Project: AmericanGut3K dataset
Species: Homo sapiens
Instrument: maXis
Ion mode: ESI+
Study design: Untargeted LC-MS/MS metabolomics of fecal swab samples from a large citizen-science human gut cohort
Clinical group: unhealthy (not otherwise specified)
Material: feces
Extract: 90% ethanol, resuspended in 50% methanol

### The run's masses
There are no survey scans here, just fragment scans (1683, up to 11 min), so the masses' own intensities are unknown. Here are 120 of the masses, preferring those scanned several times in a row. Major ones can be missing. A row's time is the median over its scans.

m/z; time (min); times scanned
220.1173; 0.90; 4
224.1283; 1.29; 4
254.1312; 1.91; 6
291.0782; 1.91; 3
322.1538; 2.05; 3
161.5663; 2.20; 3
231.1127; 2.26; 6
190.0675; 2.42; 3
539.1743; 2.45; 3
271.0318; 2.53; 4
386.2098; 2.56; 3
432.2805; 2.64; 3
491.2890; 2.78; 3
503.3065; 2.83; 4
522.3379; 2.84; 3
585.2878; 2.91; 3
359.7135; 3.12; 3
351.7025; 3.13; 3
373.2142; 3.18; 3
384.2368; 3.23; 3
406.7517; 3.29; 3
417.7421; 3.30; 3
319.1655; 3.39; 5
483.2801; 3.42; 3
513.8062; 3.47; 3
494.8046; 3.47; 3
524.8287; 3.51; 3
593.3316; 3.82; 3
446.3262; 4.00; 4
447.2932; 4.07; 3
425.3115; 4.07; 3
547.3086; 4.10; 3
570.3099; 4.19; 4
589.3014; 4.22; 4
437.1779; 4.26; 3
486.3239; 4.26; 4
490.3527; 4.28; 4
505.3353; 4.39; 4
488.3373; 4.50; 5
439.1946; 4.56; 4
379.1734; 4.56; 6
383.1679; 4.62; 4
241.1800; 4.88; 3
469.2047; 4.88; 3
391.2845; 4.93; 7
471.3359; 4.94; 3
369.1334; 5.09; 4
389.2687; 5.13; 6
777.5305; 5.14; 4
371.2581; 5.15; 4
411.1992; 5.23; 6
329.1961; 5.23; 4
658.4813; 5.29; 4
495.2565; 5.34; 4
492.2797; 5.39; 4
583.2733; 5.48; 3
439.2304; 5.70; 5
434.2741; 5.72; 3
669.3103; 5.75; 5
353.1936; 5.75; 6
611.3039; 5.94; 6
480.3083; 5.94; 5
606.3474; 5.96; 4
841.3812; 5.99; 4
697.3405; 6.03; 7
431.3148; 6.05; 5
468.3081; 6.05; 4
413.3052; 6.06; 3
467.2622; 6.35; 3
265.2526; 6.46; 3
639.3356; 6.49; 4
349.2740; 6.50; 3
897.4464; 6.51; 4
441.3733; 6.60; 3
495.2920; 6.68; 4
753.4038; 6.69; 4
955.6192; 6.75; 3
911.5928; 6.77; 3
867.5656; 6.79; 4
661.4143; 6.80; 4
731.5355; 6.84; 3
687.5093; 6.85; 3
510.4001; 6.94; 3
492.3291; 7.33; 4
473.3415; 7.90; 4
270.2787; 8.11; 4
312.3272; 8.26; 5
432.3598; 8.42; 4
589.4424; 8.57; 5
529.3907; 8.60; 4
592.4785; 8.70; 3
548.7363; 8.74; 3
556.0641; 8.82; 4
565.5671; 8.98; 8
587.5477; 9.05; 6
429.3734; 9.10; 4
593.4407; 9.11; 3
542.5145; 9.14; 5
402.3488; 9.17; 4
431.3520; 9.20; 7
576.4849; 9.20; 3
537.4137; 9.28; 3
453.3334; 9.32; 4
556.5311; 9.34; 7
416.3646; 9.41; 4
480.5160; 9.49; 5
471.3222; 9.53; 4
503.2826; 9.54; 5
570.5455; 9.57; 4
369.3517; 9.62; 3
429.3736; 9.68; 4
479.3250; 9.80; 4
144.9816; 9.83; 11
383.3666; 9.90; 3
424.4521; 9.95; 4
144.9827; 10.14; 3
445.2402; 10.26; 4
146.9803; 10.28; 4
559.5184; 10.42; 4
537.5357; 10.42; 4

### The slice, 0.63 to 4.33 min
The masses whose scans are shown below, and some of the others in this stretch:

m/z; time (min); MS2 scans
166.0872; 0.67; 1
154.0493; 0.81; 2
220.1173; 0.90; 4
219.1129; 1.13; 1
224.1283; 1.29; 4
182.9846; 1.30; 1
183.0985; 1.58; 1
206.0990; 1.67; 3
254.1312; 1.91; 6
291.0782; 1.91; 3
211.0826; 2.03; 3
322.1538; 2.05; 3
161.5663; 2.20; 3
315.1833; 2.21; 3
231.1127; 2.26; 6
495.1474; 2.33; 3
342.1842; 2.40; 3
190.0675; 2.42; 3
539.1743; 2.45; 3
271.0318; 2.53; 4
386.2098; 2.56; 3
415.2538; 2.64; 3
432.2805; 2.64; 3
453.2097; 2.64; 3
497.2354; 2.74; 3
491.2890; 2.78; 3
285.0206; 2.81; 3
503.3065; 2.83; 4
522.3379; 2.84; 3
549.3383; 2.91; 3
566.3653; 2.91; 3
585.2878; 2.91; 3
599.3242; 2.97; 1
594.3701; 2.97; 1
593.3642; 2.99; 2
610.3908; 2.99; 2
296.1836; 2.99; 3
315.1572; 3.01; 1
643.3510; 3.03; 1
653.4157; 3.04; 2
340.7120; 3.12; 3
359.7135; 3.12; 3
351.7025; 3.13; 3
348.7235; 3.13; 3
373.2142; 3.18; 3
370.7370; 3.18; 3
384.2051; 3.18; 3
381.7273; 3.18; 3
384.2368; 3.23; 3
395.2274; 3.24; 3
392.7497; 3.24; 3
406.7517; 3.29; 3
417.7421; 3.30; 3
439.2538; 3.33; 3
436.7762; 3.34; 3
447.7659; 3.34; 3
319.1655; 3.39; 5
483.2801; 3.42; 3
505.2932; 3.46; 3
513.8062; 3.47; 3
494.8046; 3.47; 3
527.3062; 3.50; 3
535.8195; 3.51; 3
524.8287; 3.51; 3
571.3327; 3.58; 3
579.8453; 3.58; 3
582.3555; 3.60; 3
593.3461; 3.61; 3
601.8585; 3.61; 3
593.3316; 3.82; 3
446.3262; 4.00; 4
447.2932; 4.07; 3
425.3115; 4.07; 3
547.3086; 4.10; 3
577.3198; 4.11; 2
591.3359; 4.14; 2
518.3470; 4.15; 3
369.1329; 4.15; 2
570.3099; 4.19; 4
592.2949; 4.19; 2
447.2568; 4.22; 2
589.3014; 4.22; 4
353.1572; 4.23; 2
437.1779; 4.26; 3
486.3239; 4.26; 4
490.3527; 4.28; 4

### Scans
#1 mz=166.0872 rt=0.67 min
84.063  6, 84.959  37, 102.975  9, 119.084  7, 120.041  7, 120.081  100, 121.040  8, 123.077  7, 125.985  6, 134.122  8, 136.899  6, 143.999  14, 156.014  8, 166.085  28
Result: Precursor loses CH2O2 to 120.081. By mass alone: 120.081 C8H10N+.

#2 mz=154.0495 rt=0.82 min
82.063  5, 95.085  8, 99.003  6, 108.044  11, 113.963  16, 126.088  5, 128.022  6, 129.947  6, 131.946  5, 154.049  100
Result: Best ion formula, uncertain: C7H8NO3+. This scan alone may not settle the call.

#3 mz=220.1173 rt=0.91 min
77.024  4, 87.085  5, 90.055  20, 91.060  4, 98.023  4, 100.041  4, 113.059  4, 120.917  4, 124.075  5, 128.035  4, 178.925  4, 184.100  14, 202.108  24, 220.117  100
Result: Likely formula C9H17NO5 ([M+H]+, ion C9H18NO5+).

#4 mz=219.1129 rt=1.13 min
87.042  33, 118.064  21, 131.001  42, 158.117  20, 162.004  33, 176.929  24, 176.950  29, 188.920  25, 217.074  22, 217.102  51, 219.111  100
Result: Best ion formula, uncertain: C12H15N2O2+. This scan alone may not settle the call.

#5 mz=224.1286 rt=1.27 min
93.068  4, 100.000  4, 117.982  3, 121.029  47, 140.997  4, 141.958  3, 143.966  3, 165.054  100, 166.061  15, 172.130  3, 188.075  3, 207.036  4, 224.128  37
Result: Best ion formula, uncertain: C12H18NO3+. This scan alone may not settle the call.
Assigned peaks: 224.128 precursor; 165.054 C9H9O3+ (loss of C3H9N); 121.029 C7H5O2+

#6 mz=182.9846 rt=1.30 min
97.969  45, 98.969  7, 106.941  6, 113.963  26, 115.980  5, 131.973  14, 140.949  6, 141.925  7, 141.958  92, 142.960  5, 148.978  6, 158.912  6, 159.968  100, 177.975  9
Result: Reads as inorganic or metal-containing ion.

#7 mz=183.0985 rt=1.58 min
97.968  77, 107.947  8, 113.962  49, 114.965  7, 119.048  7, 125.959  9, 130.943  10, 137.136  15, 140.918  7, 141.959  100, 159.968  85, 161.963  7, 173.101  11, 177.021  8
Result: Reads as inorganic or metal-containing ion. This scan alone may not settle the call.

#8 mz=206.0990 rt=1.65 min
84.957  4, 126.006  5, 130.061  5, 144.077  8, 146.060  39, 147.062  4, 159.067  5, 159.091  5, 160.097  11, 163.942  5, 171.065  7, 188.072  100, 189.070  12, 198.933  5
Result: Not annotated.

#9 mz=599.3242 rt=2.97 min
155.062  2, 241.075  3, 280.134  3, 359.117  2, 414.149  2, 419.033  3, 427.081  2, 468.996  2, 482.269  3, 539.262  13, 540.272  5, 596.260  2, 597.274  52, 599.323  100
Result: Best ion formula, uncertain: C25H52NaO14+. Another ion of the same compound would help confirm this.

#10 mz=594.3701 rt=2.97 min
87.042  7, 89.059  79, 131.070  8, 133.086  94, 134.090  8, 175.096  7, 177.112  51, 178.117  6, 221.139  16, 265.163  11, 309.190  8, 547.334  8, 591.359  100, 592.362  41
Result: Likely formula C25H52O14 ([M+NH4]+, ion C25H56NO14+).
Assigned peaks: 309.190 C14H29O7+; 265.163 C12H25O6+; 177.112 C8H17O4+; 175.096 C8H15O4+; 133.086 C6H13O3+; 131.070 C6H11O3+; 89.059 C4H9O2+
Possible structures for C25H52O14 [M+NH4]+ (probability): OCCOCCOCCOCCOCCOCCOCCOCCOCCOCCOCCOCCOCO (in silico): 0.08; OCCOCCOCCOCCOCCOCCOCCOCCOCCOCCOCCOCC(O)CO (in silico): 0.05; other: 0.87

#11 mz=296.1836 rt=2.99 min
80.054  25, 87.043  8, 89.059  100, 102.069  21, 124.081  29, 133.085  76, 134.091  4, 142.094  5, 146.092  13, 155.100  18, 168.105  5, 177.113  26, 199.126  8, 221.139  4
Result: By mass alone: 146.092 C5H12N3O2+, 133.085 C6H13O3+, 89.059 C4H9O2+.

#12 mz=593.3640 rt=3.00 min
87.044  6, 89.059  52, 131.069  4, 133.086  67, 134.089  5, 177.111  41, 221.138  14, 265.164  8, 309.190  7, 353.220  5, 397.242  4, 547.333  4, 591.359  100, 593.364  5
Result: By mass alone: 133.086 C6H13O3+, 89.059 C4H9O2+, 87.044 C4H7O2+.

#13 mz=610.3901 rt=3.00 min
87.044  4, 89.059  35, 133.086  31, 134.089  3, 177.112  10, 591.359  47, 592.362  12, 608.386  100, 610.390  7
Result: By mass alone: 133.086 C6H13O3+, 89.059 C4H9O2+.

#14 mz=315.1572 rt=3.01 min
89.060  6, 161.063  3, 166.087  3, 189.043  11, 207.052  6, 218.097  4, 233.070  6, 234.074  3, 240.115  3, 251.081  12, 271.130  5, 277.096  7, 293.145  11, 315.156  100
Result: By mass alone: 89.060 C4H9O2+.

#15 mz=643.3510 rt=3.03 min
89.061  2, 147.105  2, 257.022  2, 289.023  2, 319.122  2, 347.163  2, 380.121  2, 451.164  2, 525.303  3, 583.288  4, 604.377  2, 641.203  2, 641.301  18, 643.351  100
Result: Best ion formula, uncertain: C27H56NaO15+. Another ion of the same compound would help confirm this.

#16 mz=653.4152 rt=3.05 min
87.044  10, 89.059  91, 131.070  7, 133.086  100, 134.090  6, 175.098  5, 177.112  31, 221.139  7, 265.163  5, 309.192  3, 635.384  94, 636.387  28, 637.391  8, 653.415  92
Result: By mass alone: 133.086 C6H13O3+, 131.070 C6H11O3+, 87.044 C4H7O2+.

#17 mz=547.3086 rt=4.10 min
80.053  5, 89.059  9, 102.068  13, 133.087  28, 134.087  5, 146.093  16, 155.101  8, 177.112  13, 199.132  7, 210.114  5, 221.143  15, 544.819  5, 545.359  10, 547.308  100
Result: Best ion formula, uncertain: C27H47O11+. This scan alone may not settle the call.

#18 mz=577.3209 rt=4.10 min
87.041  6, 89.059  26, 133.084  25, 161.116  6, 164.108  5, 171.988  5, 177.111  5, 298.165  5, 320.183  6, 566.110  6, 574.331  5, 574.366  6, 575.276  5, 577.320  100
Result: Best ion formula, uncertain: C28H49O12+. This scan alone may not settle the call.

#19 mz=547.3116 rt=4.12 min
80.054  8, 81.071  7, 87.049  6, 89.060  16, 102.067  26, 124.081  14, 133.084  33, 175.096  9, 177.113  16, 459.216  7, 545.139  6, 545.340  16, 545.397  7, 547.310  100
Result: Best ion formula, uncertain: C27H47O11+. This scan alone may not settle the call.

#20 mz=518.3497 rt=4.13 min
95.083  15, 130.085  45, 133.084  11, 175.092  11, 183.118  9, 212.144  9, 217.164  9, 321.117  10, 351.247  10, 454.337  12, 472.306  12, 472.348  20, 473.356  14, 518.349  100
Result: Best ion formula, uncertain: C30H48NO6+. This scan alone may not settle the call.

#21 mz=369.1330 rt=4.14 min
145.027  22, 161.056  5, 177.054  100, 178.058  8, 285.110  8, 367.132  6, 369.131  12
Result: Likely formula C21H20O6 ([M+H]+, ion C21H21O6+). This scan alone may not settle the call.
Assigned peaks: 369.131 precursor; 177.054 C10H9O3+; 145.027 C9H5O2+

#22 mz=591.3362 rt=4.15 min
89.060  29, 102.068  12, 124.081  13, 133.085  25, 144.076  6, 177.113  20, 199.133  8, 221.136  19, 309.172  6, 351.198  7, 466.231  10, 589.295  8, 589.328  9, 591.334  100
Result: Best ion formula, uncertain: C29H51O12+. This scan alone may not settle the call.

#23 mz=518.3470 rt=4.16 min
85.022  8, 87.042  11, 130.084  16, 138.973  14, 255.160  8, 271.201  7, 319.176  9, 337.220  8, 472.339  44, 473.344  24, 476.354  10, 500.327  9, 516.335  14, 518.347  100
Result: Best ion formula, uncertain: C30H48NO6+.

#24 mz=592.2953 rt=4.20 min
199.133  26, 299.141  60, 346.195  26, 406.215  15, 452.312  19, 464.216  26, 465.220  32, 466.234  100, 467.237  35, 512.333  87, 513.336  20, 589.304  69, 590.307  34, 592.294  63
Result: Unknown.

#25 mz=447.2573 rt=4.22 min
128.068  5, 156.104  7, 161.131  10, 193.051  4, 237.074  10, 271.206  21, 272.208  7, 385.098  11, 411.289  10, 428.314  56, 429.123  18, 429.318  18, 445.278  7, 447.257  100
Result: Best ion formula, uncertain: C20H40NaO9+. Another ion of the same compound would help confirm this.

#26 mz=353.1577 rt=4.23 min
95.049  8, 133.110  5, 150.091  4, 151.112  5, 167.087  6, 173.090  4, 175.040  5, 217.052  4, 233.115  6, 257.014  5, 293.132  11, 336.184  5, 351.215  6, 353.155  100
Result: The ion is C16H26NaO7+. This scan alone may not settle the call.

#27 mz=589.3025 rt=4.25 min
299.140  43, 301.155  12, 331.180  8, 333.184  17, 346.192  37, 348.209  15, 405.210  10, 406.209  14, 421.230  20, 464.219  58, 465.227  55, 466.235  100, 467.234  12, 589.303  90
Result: Likely formula C33H40N4O6 ([M+H]+, ion C33H41N4O6+). Class: Tetrapyrroles and derivatives.
Assigned peaks: 589.303 precursor; 465.227 C28H33O6+; 406.209 C21H30N2O6+•; 348.209 C24H28O2+•; 333.184 C23H25O2+; 331.180 C22H23N2O+; 301.155 C17H21N2O3+
Possible structures for C33H40N4O6 [M+H]+ (probability): CC=C1C(=CC2=NC(=Cc3[nH]c(CC4NC(=O)C(CC)=C4C)c(C)c3CCC(=O)O)C(CCC(=O)O)=C2C)NC(=O)C1C (in silico): 0.13; other: 0.87

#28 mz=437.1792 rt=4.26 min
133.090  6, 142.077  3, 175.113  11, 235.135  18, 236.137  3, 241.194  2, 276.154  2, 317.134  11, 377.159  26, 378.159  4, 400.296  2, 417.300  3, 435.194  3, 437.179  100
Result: The ion is C20H30NaO9+. This scan alone may not settle the call.

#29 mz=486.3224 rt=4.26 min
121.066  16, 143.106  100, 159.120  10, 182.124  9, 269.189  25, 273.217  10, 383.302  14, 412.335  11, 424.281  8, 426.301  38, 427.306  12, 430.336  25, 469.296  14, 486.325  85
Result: Precursor loses NH3 to 469.296, C2H4O2 to 426.301. By mass alone: 143.106 C8H15O2+.

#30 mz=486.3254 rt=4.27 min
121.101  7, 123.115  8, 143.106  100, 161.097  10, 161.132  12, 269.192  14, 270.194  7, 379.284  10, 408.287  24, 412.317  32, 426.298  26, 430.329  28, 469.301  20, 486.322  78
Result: Candidate ion formulas, none certain: C26H48NO5S+ 0.09. By mass alone: 161.132 C12H17+, 121.101 C9H13+.

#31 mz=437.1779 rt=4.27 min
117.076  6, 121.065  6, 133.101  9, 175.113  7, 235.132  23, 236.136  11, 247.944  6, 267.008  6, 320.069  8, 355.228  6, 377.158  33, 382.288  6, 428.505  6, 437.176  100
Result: Best ion formula, uncertain: C20H30NaO9+.

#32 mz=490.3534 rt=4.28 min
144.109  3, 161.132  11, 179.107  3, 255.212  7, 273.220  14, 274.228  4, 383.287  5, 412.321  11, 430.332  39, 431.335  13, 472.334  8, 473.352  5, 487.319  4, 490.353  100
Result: The ion is C29H48NO5+. This scan alone may not settle the call.
Assigned peaks: 490.353 precursor; 430.332 C27H44NO3+ (loss of C2H4O2); 412.321 C27H42NO2+ (loss of C2H6O3); 161.132 C12H17+
Possible structures for C29H47NO5 [M+H]+ (probability): CC(CCC(=O)NC(CCC=O)C(=O)O)C1CCC2C3CCC4CC(O)CCC4(C)C3CCC12C: 0.06; CC(=O)OC1CC2C3CCC4C(=O)C(O)CCC4(C)C3CCC2(C)C1C(C)C1NCC(C)CC1O: 0.05; other: 0.89

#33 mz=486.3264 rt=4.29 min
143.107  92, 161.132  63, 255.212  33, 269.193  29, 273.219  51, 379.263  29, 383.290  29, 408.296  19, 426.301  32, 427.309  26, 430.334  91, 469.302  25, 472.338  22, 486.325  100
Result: The ion is C22H48NO10+. This scan alone may not settle the call.

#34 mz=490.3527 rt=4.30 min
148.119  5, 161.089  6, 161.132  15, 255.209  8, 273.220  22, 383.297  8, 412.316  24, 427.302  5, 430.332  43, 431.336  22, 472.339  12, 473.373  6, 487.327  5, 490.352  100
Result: Likely formula C29H47NO5 ([M+H]+, ion C29H48NO5+).

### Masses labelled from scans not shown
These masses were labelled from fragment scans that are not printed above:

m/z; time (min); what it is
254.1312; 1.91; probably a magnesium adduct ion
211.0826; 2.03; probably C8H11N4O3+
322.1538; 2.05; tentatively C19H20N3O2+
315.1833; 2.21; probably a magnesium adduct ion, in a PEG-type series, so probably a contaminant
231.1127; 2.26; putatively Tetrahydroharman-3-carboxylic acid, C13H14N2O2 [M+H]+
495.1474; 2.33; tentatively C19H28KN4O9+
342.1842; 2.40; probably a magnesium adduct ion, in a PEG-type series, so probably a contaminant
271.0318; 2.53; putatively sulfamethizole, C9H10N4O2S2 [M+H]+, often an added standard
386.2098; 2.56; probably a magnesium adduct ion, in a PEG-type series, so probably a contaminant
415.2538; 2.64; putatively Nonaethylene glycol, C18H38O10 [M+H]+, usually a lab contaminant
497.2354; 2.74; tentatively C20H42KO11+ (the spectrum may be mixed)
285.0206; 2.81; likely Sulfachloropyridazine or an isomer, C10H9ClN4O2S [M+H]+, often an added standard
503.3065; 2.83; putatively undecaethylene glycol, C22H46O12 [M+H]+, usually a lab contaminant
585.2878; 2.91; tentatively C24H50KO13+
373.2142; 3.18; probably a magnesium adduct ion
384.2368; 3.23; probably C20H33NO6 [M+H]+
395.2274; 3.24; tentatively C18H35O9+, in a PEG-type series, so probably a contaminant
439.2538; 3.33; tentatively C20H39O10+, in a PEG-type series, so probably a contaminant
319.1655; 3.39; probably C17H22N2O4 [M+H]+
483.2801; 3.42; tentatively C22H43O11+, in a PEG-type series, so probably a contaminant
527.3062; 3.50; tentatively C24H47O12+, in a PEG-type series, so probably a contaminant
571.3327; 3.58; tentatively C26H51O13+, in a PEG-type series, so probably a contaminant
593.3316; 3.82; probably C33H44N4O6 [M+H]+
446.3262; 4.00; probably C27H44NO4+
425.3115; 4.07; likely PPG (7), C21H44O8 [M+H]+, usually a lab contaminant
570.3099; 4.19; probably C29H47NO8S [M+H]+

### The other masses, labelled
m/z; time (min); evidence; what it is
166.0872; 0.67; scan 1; not assigned
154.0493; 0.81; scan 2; tentatively C7H8NO3+
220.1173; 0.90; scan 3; probably C9H17NO5 [M+H]+
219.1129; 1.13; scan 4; tentatively C12H15N2O2+
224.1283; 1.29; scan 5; tentatively C12H18NO3+
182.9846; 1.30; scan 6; probably an inorganic or metal-containing ion
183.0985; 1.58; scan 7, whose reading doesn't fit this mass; not assigned
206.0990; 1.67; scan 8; not assigned
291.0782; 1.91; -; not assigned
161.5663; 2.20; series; likely a PEG-type polymer or detergent, one of a series with steps of C2H4O
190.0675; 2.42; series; likely a PEG-type polymer or detergent, one of a series with steps of C2H4O
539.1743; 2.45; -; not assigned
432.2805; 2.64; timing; probably [M+NH4]+ of the molecule that gives 415.2538 (putatively Nonaethylene glycol), usually a lab contaminant
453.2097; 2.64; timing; probably [M+K]+ of the molecule that gives 415.2538 (putatively Nonaethylene glycol), usually a lab contaminant
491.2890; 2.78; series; likely a PEG-type polymer or detergent, one of a series with steps of C2H4O
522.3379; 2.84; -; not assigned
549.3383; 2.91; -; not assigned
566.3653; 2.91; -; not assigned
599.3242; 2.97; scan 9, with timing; probably [M+Na]+ of the molecule that gives 594.3701 (C25H52O14)
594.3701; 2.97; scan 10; probably C25H52O14 [M+NH4]+
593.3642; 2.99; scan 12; not assigned
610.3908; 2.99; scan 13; not assigned
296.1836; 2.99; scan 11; not assigned
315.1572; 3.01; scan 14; not assigned
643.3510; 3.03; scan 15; tentatively C27H56NaO15+
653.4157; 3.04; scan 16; not assigned
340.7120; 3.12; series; likely a PEG-type polymer or detergent, one of a series with steps of C2H4O
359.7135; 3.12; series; likely a PEG-type polymer or detergent, one of a series with steps of C2H4O
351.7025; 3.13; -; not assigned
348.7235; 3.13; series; likely a PEG-type polymer or detergent, one of a series with steps of C2H4O
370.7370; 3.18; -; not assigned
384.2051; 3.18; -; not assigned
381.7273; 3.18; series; likely a PEG-type polymer or detergent, one of a series with steps of C2H4O
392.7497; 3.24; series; likely a PEG-type polymer or detergent, one of a series with steps of C2H4O
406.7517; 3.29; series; likely a PEG-type polymer or detergent, one of a series with steps of C2H4O
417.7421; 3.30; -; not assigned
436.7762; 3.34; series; likely a PEG-type polymer or detergent, one of a series with steps of C2H4O
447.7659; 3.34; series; likely a PEG-type polymer or detergent, one of a series with steps of C2H4O
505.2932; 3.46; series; likely a PEG-type polymer or detergent, one of a series with steps of C2H4O
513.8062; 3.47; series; likely a PEG-type polymer or detergent, one of a series with steps of C2H4O
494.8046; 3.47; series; likely a PEG-type polymer or detergent, one of a series with steps of C2H4O
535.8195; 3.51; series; likely a PEG-type polymer or detergent, one of a series with steps of C2H4O
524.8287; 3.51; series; likely a PEG-type polymer or detergent, one of a series with steps of C2H4O
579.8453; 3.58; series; likely a PEG-type polymer or detergent, one of a series with steps of C2H4O
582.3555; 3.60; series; likely a PEG-type polymer or detergent, one of a series with steps of C2H4O
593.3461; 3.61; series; likely a PEG-type polymer or detergent, one of a series with steps of C2H4O
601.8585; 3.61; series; likely a PEG-type polymer or detergent, one of a series with steps of C2H4O
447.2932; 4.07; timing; probably [M+Na]+ of the molecule that gives 425.3115 (likely PPG (7)), usually a lab contaminant
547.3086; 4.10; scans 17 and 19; tentatively C27H47O11+
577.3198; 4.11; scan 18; tentatively C28H49O12+
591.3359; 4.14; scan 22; tentatively C29H51O12+
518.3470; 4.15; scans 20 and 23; tentatively C30H48NO6+
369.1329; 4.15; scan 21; probably C21H20O6 [M+H]+
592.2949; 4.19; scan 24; not assigned
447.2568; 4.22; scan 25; tentatively C20H40NaO9+
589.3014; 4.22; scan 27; probably C33H40N4O6 [M+H]+
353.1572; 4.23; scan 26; probably C16H26NaO7+
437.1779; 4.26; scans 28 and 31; probably C20H30NaO9+
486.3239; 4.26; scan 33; probably C22H48NO10+
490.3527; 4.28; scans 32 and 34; probably C29H47NO5 [M+H]+

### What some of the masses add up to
- At 2.64 min, 3 masses probably come from one molecule, putatively Nonaethylene glycol (C18H38O10), usually a lab contaminant: 415.2538 [M+H]+, 432.2805 [M+NH4]+ and 453.2097 [M+K]+.
- At 2.97 min, 2 masses probably come from one molecule, C25H52O14: 594.3701 [M+NH4]+ and 599.3242 [M+Na]+.
- At 4.07 min, 2 masses probably come from one molecule, likely PPG (7) (C21H44O8), usually a lab contaminant: 425.3115 [M+H]+ and 447.2932 [M+Na]+.